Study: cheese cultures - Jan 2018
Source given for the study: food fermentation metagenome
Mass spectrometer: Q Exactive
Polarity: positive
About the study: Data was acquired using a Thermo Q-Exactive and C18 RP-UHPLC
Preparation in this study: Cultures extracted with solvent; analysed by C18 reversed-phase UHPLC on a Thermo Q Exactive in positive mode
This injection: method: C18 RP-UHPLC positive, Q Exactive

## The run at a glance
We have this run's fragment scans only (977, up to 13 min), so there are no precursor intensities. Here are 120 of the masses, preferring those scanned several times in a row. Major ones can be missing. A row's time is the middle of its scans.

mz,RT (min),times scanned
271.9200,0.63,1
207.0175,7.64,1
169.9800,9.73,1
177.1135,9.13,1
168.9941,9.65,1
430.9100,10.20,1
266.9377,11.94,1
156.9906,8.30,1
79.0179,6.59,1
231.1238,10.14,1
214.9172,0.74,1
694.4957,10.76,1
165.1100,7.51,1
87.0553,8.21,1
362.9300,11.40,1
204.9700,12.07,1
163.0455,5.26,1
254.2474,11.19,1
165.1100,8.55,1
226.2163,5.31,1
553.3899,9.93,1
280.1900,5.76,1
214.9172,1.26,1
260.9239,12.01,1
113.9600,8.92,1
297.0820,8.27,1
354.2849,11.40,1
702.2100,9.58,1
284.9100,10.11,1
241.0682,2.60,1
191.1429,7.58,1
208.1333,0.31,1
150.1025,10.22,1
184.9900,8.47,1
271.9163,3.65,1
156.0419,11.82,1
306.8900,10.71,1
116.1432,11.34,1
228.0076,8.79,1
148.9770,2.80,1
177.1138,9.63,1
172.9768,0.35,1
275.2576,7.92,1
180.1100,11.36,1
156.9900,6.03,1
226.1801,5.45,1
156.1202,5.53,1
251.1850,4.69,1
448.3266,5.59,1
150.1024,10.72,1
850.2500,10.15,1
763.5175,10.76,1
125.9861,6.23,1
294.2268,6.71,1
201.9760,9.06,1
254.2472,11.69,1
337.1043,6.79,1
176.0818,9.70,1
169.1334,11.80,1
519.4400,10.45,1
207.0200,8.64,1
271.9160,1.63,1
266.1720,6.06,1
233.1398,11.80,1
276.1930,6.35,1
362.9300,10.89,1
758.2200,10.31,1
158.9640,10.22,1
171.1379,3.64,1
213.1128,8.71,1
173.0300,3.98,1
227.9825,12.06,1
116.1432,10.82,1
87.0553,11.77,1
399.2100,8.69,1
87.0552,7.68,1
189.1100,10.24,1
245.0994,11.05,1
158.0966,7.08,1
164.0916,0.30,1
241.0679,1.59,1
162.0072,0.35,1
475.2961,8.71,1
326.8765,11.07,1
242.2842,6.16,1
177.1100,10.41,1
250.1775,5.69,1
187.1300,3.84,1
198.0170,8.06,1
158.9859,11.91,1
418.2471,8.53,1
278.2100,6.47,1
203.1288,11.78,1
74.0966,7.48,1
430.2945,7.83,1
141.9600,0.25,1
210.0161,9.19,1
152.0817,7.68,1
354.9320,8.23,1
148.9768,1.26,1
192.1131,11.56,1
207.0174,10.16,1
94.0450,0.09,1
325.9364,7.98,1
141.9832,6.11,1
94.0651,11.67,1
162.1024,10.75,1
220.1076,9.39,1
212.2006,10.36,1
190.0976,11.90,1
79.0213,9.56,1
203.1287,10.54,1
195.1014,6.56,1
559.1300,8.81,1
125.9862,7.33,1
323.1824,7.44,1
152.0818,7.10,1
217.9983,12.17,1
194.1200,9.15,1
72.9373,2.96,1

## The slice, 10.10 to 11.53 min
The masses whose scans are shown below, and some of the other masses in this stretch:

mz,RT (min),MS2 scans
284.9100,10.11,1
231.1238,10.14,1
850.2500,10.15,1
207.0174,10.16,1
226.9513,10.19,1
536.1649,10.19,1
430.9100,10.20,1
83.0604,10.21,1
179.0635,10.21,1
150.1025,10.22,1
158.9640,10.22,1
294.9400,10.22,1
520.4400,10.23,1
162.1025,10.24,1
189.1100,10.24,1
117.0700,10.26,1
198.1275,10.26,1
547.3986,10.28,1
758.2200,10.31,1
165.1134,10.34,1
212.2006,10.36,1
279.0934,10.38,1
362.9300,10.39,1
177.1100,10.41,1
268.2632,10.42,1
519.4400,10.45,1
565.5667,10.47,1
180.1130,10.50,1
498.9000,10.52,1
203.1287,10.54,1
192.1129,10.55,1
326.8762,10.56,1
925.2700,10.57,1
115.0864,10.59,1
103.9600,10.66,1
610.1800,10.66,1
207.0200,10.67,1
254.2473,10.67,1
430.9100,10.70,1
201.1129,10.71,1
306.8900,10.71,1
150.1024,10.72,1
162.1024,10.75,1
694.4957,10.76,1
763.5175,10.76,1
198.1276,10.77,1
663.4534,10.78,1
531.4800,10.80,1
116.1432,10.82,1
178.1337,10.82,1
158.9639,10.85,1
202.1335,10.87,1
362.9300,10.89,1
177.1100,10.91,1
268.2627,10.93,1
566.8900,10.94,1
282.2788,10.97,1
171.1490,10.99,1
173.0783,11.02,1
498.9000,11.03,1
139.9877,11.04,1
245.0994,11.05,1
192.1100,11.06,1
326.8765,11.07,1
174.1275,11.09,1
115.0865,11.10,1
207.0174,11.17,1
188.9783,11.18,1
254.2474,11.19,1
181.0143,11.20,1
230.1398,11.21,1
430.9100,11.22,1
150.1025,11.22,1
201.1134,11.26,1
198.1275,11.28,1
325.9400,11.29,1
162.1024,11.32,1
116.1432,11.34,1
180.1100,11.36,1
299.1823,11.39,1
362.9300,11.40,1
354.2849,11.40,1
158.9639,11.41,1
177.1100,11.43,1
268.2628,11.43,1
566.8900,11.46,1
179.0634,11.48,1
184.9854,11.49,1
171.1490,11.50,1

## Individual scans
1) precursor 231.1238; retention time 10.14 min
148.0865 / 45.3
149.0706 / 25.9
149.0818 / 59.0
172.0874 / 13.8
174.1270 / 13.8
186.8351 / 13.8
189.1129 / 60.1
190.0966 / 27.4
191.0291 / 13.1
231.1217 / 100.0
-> Ion formula C12H15N4O+; adduct and structure open. Another ion of the same compound would help confirm this.
Peak assignments: 231.1217 C12H15N4O+ (precursor); 190.0966 C10H12N3O+ loss of C2H3N; 189.1129 C10H13N4+ loss of C2H2O; 172.0874 C10H10N3+ loss of C2H5NO; 149.0818 C7H9N4+ loss of C5H6O; 149.0706 C8H9N2O+ loss of C4H6N2; 148.0865 C8H10N3+ loss of C4H5NO

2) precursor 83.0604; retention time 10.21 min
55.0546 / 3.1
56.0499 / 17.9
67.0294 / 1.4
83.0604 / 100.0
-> Likely formula C4H6N2 ([M+H]+, ion C4H7N2+).
Peak assignments: 83.0604 C4H7N2+ (precursor); 67.0294 C3H3N2+ loss of CH4; 56.0499 C3H6N+ loss of HCN
Structure candidates for C4H6N2 [M+H]+, most likely first: 1-Methylimidazole, Cn1ccnc1 (35%); 4-methylimidazole, Cc1cnc[nH]1 (14%); Fomepizole, Cc1cn[nH]c1 (6%); 2-Methylimidazole, Cc1ncc[nH]1 (6%); something else (39%)

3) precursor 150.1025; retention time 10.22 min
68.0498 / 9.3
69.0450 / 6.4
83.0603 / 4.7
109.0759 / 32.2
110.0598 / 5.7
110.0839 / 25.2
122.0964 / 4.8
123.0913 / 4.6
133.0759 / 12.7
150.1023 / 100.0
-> Ion formula C8H12N3+; adduct and structure open.
Peak assignments: 150.1023 C8H12N3+ (precursor); 133.0759 C8H9N2+ loss of NH3; 123.0913 C7H11N2+ loss of HCN; 109.0759 C6H9N2+ loss of C2H3N; 83.0603 C4H7N2+ loss of C4H5N; 69.0450 C3H5N2+ loss of C5H7N; 68.0498 C4H6N+ loss of C4H6N2

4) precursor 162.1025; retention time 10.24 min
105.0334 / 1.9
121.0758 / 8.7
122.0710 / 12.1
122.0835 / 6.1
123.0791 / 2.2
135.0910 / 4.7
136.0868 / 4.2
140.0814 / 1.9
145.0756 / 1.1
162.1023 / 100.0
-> Ion formula C9H12N3+; adduct and structure open.
Peak assignments: 162.1023 C9H12N3+ (precursor); 145.0756 C9H9N2+ loss of NH3; 136.0868 C7H10N3+ loss of C2H2; 135.0910 C8H11N2+ loss of HCN; 122.0835 C7H10N2+•; 122.0710 C6H8N3+ loss of C3H4; 121.0758 C7H9N2+ loss of C2H3N

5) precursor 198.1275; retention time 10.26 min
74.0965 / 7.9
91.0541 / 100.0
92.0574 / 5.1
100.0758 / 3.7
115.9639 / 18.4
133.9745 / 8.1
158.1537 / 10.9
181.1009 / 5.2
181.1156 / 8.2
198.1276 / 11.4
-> Ion formula C14H16N+; adduct and structure open.
Peak assignments: 198.1276 C14H16N+ (precursor); 181.1009 C14H13+ loss of NH3; 91.0541 C7H7+ loss of C7H9N

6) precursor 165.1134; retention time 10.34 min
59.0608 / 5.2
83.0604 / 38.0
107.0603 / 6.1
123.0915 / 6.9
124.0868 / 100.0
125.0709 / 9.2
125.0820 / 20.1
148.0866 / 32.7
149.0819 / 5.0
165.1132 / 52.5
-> Ion formula C8H13N4+; adduct and structure open.
Peak assignments: 165.1132 C8H13N4+ (precursor); 149.0819 C7H9N4+ loss of CH4; 148.0866 C8H10N3+ loss of NH3; 125.0820 C5H9N4+ loss of C3H4; 124.0868 C6H10N3+ loss of C2H3N; 123.0915 C7H11N2+ loss of CH2N2; 107.0603 C6H7N2+ loss of C2H6N2; 83.0604 C4H7N2+ loss of C4H6N2; 59.0608 C2H7N2+ loss of C6H6N2

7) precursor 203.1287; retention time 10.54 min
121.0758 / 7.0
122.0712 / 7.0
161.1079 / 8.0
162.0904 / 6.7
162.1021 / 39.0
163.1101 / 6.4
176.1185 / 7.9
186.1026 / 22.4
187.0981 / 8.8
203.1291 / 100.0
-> Ion formula C11H15N4+; adduct and structure open.
Peak assignments: 203.1291 C11H15N4+ (precursor); 187.0981 C10H11N4+ loss of CH4; 186.1026 C11H12N3+ loss of NH3; 176.1185 C10H14N3+ loss of HCN; 163.1101 C9H13N3+•; 162.1021 C9H12N3+ loss of C2H3N; 162.0904 C8H10N4+•; 161.1079 C10H13N2+ loss of CH2N2; 122.0712 C6H8N3+ loss of C5H7N; 121.0758 C7H9N2+ loss of C4H6N2

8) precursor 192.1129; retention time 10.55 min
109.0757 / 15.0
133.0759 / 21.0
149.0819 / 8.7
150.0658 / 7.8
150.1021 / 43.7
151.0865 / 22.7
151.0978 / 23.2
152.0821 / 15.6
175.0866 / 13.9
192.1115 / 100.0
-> Ion formula C10H14N3O+; adduct and structure open.
Peak assignments: 192.1115 C10H14N3O+ (precursor); 175.0866 C10H11N2O+ loss of NH3; 152.0821 C7H10N3O+ loss of C3H4; 151.0865 C8H11N2O+ loss of C2H3N; 150.1021 C8H12N3+ loss of C2H2O; 150.0658 C7H8N3O+ loss of C3H6; 133.0759 C8H9N2+ loss of C2H5NO; 109.0757 C6H9N2+ loss of C4H5NO

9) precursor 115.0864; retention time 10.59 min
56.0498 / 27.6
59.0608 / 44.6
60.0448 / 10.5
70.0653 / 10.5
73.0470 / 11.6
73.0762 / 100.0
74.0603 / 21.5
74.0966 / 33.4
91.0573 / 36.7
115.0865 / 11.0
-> Likely formula C5H10N2O ([M+H]+, ion C5H11N2O+).
Peak assignments: 115.0865 C5H11N2O+ (precursor); 74.0603 C3H8NO+ loss of C2H3N; 73.0762 C3H9N2+ loss of C2H2O; 70.0653 C4H8N+ loss of CH3NO; 60.0448 C2H6NO+ loss of C3H5N; 59.0608 C2H7N2+ loss of C3H4O; 56.0498 C3H6N+ loss of C2H5NO
Structure candidates for C5H10N2O [M+H]+, most likely first: N-ethanimidoyl-N-methylacetamide, CC(=N)N(C)C(C)=O (7%); N-(1-aminopropylidene)acetamide, CCC(N)=NC(C)=O (5%); something else (88%)

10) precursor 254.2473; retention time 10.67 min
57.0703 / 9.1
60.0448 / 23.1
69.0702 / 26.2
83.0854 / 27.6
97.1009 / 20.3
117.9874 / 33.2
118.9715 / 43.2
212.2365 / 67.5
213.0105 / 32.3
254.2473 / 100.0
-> Ion formula C16H32NO+; adduct and structure open.
Peak assignments: 254.2473 C16H32NO+ (precursor); 212.2365 C14H30N+ loss of C2H2O; 97.1009 C7H13+ loss of C9H19NO; 83.0854 C6H11+ loss of C10H21NO; 69.0702 C5H9+ loss of C11H23NO; 60.0448 C2H6NO+ loss of C14H26; 57.0703 C4H9+ loss of C12H23NO
Structure candidates, most likely first: N-(3-hydroxytetradecan-2-yl)acetamide, CCCCCCCCCCCC(O)C(C)NC(C)=O as [M+H-H2O]+ (24%); N-[(Z)-tetradec-9-enyl]acetamide, CCCCC=CCCCCCCCCNC(C)=O as [M+H]+ (15%); something else (61%)

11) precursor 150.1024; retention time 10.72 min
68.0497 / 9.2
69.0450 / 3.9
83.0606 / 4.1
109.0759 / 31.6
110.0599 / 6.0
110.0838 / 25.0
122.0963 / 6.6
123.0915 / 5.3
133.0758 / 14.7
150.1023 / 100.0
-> Ion formula C8H12N3+; adduct and structure open.
Peak assignments: 150.1023 C8H12N3+ (precursor); 133.0758 C8H9N2+ loss of NH3; 123.0915 C7H11N2+ loss of HCN; 109.0759 C6H9N2+ loss of C2H3N; 83.0606 C4H7N2+ loss of C4H5N; 69.0450 C3H5N2+ loss of C5H7N; 68.0497 C4H6N+ loss of C4H6N2

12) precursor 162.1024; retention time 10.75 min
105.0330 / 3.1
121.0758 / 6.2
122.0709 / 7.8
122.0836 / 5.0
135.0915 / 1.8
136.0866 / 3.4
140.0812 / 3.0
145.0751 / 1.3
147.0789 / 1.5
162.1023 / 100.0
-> Ion formula C9H12N3+; adduct and structure open.
Peak assignments: 162.1023 C9H12N3+ (precursor); 147.0789 C8H9N3+•; 145.0751 C9H9N2+ loss of NH3; 136.0866 C7H10N3+ loss of C2H2; 135.0915 C8H11N2+ loss of HCN; 122.0836 C7H10N2+•; 122.0709 C6H8N3+ loss of C3H4; 121.0758 C7H9N2+ loss of C2H3N; 105.0330 C5H3N3+•

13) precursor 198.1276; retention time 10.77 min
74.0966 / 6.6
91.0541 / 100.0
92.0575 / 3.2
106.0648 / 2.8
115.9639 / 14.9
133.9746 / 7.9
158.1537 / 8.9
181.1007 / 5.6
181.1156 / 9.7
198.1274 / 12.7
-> Ion formula C14H16N+; adduct and structure open.
Peak assignments: 198.1274 C14H16N+ (precursor); 181.1007 C14H13+ loss of NH3; 91.0541 C7H7+ loss of C7H9N

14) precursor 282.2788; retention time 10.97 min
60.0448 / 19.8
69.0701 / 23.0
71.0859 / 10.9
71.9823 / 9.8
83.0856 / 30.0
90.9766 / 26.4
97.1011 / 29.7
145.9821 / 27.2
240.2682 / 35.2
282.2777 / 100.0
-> Ion formula C18H36NO+; adduct and structure open.
Peak assignments: 282.2777 C18H36NO+ (precursor); 240.2682 C16H34N+ loss of C2H2O; 97.1011 C7H13+ loss of C11H23NO; 83.0856 C6H11+ loss of C12H25NO; 71.0859 C5H11+; 69.0701 C5H9+; 60.0448 C2H6NO+
Structure candidates, most likely first: CCCCCCC=CCCCCCCCCNC(C)=O as [M+H]+ (in silico) (13%); N-[(2S,3R)-3-hydroxyhexadecan-2-yl]acetamide, CCCCCCCCCCCCCC(O)C(C)NC(C)=O as [M+H-H2O]+ (8%); something else (79%)

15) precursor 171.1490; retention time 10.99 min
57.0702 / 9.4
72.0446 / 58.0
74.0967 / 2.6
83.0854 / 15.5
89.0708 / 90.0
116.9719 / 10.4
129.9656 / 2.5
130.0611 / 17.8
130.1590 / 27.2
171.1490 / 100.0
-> Tentatively 3-Cyclohexyl-1,1-dimethylurea, CN(C)C(=O)NC1CCCCC1 (C9H18N2O, [M+H]+).
Peak assignments: 171.1490 C9H19N2O+ (precursor); 89.0708 C3H9N2O+ loss of C6H10; 83.0854 C6H11+ loss of C3H8N2O; 72.0446 C3H6NO+ loss of C6H13N; 57.0702 C4H9+ loss of C5H10N2O
Structure candidates for C9H18N2O [M+H]+, most likely first: 3-Cyclohexyl-1,1-dimethylurea, CN(C)C(=O)NC1CCCCC1 (54%); something else (46%)

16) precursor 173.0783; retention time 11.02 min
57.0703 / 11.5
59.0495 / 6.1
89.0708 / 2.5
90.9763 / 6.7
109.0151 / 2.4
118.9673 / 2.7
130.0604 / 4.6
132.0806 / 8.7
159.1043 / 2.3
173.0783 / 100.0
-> Best ion formula, uncertain: C6H14NaO4+.

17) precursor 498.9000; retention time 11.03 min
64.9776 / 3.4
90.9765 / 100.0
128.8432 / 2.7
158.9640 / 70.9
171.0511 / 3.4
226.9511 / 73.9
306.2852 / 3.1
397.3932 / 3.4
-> Reads as salt cluster ion.

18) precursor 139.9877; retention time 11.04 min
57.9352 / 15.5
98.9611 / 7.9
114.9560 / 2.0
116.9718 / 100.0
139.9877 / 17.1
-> Likely nickel adduct ion: NiC4H6N2+.

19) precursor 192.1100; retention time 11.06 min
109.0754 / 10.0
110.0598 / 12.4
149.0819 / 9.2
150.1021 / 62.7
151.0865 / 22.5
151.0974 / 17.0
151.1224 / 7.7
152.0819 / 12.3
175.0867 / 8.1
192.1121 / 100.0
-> Candidate ion formulas, none certain: C8H15N3NaO+, score 0.16. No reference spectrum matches.

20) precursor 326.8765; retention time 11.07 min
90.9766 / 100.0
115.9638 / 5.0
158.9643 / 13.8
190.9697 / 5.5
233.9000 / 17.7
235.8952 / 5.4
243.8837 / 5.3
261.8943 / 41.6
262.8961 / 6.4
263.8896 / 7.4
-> Reads as inorganic or metal-containing ion.

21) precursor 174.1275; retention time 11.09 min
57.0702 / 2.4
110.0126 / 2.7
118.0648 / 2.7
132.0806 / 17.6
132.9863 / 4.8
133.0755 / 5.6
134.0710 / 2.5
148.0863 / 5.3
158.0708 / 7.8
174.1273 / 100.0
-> Tentatively 2,2,4-Trimethyl-1,2-dihydroquinoline, CC1=CC(C)(C)Nc2ccccc21 (C12H15N, [M+H]+).

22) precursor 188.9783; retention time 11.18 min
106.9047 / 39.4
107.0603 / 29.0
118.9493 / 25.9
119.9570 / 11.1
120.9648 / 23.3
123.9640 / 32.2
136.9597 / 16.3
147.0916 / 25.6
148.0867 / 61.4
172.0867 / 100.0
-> No formula scored well. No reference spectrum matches.

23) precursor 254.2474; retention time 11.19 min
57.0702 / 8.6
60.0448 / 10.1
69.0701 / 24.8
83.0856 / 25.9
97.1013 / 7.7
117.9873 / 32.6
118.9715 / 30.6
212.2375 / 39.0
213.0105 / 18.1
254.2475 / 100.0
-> Ion formula C16H32NO+; adduct and structure open.
Peak assignments: 254.2475 C16H32NO+ (precursor); 212.2375 C14H30N+ loss of C2H2O; 97.1013 C7H13+ loss of C9H19NO; 83.0856 C6H11+ loss of C10H21NO; 69.0701 C5H9+ loss of C11H23NO; 60.0448 C2H6NO+ loss of C14H26; 57.0702 C4H9+ loss of C12H23NO
Structure candidates, most likely first: N-(3-hydroxytetradecan-2-yl)acetamide, CCCCCCCCCCCC(O)C(C)NC(C)=O as [M+H-H2O]+ (24%); N-[(Z)-tetradec-9-enyl]acetamide, CCCCC=CCCCCCCCCNC(C)=O as [M+H]+ (15%); something else (61%)

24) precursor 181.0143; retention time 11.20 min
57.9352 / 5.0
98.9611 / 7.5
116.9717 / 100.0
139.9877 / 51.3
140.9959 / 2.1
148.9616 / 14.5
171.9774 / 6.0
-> Reads as inorganic or metal-containing ion.

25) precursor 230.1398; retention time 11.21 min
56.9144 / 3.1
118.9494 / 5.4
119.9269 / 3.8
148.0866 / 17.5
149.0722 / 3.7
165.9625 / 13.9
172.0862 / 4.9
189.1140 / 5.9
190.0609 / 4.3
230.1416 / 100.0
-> No formula scored well. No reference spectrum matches.

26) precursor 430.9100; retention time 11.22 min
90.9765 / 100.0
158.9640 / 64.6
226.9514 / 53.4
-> Reads as salt cluster ion.

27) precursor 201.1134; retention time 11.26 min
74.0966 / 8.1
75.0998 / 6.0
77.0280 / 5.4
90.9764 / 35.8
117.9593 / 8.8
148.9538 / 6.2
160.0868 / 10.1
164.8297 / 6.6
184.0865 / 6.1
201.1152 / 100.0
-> Neutral losses: NH3 to 184.0865. No formula scored well. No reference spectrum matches.

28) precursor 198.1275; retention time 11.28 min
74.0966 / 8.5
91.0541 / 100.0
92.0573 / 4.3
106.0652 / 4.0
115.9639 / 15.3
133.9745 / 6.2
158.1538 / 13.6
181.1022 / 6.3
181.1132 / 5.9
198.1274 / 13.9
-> Ion formula C14H16N+; adduct and structure open. A better scan would help confirm this.
Peak assignments: 198.1274 C14H16N+ (precursor); 91.0541 C7H7+ loss of C7H9N

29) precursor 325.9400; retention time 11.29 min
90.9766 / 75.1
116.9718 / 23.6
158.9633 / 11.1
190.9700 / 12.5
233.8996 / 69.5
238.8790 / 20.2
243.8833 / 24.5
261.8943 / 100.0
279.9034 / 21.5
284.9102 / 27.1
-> Reads as inorganic or metal-containing ion.

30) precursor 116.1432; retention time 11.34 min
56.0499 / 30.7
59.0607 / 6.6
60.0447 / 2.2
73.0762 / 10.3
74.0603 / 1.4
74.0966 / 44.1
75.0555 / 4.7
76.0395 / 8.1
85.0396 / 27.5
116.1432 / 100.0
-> Likely formula C7H17N ([M+H]+, ion C7H18N+).

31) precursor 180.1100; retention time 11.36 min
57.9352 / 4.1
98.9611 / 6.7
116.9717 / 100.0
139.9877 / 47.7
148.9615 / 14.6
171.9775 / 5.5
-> Reads as inorganic or metal-containing ion. A better scan would help confirm this.

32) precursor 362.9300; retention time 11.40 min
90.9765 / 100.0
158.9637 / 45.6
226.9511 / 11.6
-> Reads as salt cluster ion.

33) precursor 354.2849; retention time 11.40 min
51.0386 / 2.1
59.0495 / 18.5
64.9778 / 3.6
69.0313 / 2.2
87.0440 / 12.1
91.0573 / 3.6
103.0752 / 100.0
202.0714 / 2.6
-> Likely formula C17H36O6 ([M+NH4]+, ion C17H40NO6+). Likely class: Organooxygen compounds.
Peak assignments: 103.0752 C5H11O2+; 87.0440 C4H7O2+; 59.0495 C3H7O+
Structure candidates for C17H36O6 [M+NH4]+, most likely first: CCCCOCCOCCOCOCCOCCOCCCC (42%); something else (58%)

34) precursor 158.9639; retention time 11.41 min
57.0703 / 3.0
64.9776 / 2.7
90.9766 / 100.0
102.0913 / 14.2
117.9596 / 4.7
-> Reads as salt cluster ion.

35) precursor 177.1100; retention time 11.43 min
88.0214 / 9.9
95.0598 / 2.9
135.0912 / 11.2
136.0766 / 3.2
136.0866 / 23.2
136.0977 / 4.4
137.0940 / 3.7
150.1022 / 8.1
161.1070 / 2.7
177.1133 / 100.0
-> No formula scored well. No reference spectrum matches.

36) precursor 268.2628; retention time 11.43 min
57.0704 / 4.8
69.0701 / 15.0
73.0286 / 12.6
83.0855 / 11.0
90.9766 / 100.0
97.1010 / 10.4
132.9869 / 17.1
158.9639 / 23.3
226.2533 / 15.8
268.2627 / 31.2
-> Best ion formula, uncertain: C17H34NO+. The call may need more than this one scan. Much of the strong signal is not assigned to this ion.

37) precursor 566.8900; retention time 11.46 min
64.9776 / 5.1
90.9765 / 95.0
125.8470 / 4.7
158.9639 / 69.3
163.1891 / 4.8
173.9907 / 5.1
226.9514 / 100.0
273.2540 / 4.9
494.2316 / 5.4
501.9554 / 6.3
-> Reads as salt cluster ion.

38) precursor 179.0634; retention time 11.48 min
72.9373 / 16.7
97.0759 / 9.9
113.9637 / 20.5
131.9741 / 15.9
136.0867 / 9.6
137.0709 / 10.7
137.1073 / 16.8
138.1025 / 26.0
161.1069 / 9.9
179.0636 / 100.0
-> No formula scored well. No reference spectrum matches.

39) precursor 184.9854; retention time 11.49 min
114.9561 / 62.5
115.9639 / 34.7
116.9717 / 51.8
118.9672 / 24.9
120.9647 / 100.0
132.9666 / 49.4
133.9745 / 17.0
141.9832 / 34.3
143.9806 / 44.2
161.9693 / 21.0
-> Reads as inorganic or metal-containing ion.

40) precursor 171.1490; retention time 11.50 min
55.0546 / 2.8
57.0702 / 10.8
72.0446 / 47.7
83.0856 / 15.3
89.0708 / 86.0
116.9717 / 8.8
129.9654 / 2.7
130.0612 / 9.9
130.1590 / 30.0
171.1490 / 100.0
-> Tentatively 3-Cyclohexyl-1,1-dimethylurea, CN(C)C(=O)NC1CCCCC1 (C9H18N2O, [M+H]+).
Peak assignments: 171.1490 C9H19N2O+ (precursor); 89.0708 C3H9N2O+ loss of C6H10; 83.0856 C6H11+ loss of C3H8N2O; 72.0446 C3H6NO+ loss of C6H13N; 57.0702 C4H9+ loss of C5H10N2O
Structure candidates for C9H18N2O [M+H]+, most likely first: 3-Cyclohexyl-1,1-dimethylurea, CN(C)C(=O)NC1CCCCC1 (54%); something else (46%)

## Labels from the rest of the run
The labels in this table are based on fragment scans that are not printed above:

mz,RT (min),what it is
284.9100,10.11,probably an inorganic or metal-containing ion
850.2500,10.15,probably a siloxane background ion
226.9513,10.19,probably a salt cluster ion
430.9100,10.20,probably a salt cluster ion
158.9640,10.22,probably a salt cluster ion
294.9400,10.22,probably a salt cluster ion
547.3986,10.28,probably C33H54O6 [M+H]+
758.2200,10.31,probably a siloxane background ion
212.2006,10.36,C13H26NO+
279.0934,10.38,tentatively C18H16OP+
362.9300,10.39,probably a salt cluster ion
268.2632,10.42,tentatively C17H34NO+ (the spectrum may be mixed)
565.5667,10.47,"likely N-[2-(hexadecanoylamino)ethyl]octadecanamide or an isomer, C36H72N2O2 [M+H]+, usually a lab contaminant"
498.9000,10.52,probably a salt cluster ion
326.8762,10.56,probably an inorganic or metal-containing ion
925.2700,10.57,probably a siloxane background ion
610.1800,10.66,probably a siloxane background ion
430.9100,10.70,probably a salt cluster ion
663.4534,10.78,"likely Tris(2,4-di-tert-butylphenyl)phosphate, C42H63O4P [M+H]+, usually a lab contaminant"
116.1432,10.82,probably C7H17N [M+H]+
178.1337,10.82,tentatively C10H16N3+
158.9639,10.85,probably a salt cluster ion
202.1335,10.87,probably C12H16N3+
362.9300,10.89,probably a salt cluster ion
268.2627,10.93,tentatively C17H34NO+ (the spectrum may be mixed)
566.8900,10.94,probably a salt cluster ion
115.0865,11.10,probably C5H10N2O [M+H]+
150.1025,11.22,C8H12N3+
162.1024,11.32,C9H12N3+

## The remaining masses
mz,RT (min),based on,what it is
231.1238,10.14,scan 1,probably C12H15N4O+
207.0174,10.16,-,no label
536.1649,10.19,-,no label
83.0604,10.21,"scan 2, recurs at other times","probably C4H6N2 [M+H]+ (perhaps background, or a peak's tail)"
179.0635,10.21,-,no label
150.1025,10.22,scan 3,C8H12N3+
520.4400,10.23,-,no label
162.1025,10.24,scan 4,C9H12N3+
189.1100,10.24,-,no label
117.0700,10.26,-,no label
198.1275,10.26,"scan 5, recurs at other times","C14H16N+ (perhaps background, or a peak's tail)"
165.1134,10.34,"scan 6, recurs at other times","C8H13N4+ (perhaps background, or a peak's tail)"
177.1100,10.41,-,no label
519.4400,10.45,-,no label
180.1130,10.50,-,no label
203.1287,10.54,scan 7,C11H15N4+
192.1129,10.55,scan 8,C10H14N3O+
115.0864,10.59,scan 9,probably C5H10N2O [M+H]+
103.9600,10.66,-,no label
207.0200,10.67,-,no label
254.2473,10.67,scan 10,C16H32NO+
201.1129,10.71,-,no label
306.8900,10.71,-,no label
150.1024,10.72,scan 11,C8H12N3+
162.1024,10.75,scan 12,C9H12N3+
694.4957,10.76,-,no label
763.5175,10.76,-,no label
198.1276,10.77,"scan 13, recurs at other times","C14H16N+ (perhaps background, or a peak's tail)"
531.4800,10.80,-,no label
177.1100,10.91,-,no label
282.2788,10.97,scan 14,C18H36NO+
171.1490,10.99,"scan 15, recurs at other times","tentatively 3-Cyclohexyl-1,1-dimethylurea, C9H18N2O [M+H]+ (perhaps background, or a peak's tail)"
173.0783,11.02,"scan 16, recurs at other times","tentatively C6H14NaO4+ (perhaps background, or a peak's tail)"
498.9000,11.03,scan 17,probably a salt cluster ion
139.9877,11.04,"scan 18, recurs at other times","probably a nickel adduct ion (perhaps background, or a peak's tail)"
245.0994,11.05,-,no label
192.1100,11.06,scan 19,no label
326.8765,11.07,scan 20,probably an inorganic or metal-containing ion
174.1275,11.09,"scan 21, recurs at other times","tentatively 2,2,4-Trimethyl-1,2-dihydroquinoline, C12H15N [M+H]+, usually a lab contaminant (perhaps background, or a peak's tail)"
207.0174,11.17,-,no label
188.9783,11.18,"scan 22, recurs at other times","no label (perhaps background, or a peak's tail)"
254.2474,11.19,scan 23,C16H32NO+
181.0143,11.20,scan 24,probably an inorganic or metal-containing ion
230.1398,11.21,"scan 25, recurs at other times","no label (perhaps background, or a peak's tail)"
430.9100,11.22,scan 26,probably a salt cluster ion
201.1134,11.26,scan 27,no label
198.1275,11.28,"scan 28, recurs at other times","probably C14H16N+ (perhaps background, or a peak's tail)"
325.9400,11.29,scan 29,probably an inorganic or metal-containing ion
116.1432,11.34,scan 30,probably C7H17N [M+H]+
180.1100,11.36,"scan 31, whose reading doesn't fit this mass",no label
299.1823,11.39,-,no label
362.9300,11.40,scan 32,probably a salt cluster ion
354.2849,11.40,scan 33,probably C17H36O6 [M+NH4]+
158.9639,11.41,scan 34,probably a salt cluster ion
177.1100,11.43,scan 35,no label
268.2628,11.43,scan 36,tentatively C17H34NO+ (the spectrum may be mixed)
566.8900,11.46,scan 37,probably a salt cluster ion
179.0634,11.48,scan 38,no label
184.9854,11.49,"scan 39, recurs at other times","probably an inorganic or metal-containing ion (perhaps background, or a peak's tail)"
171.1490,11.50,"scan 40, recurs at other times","tentatively 3-Cyclohexyl-1,1-dimethylurea, C9H18N2O [M+H]+ (perhaps background, or a peak's tail)"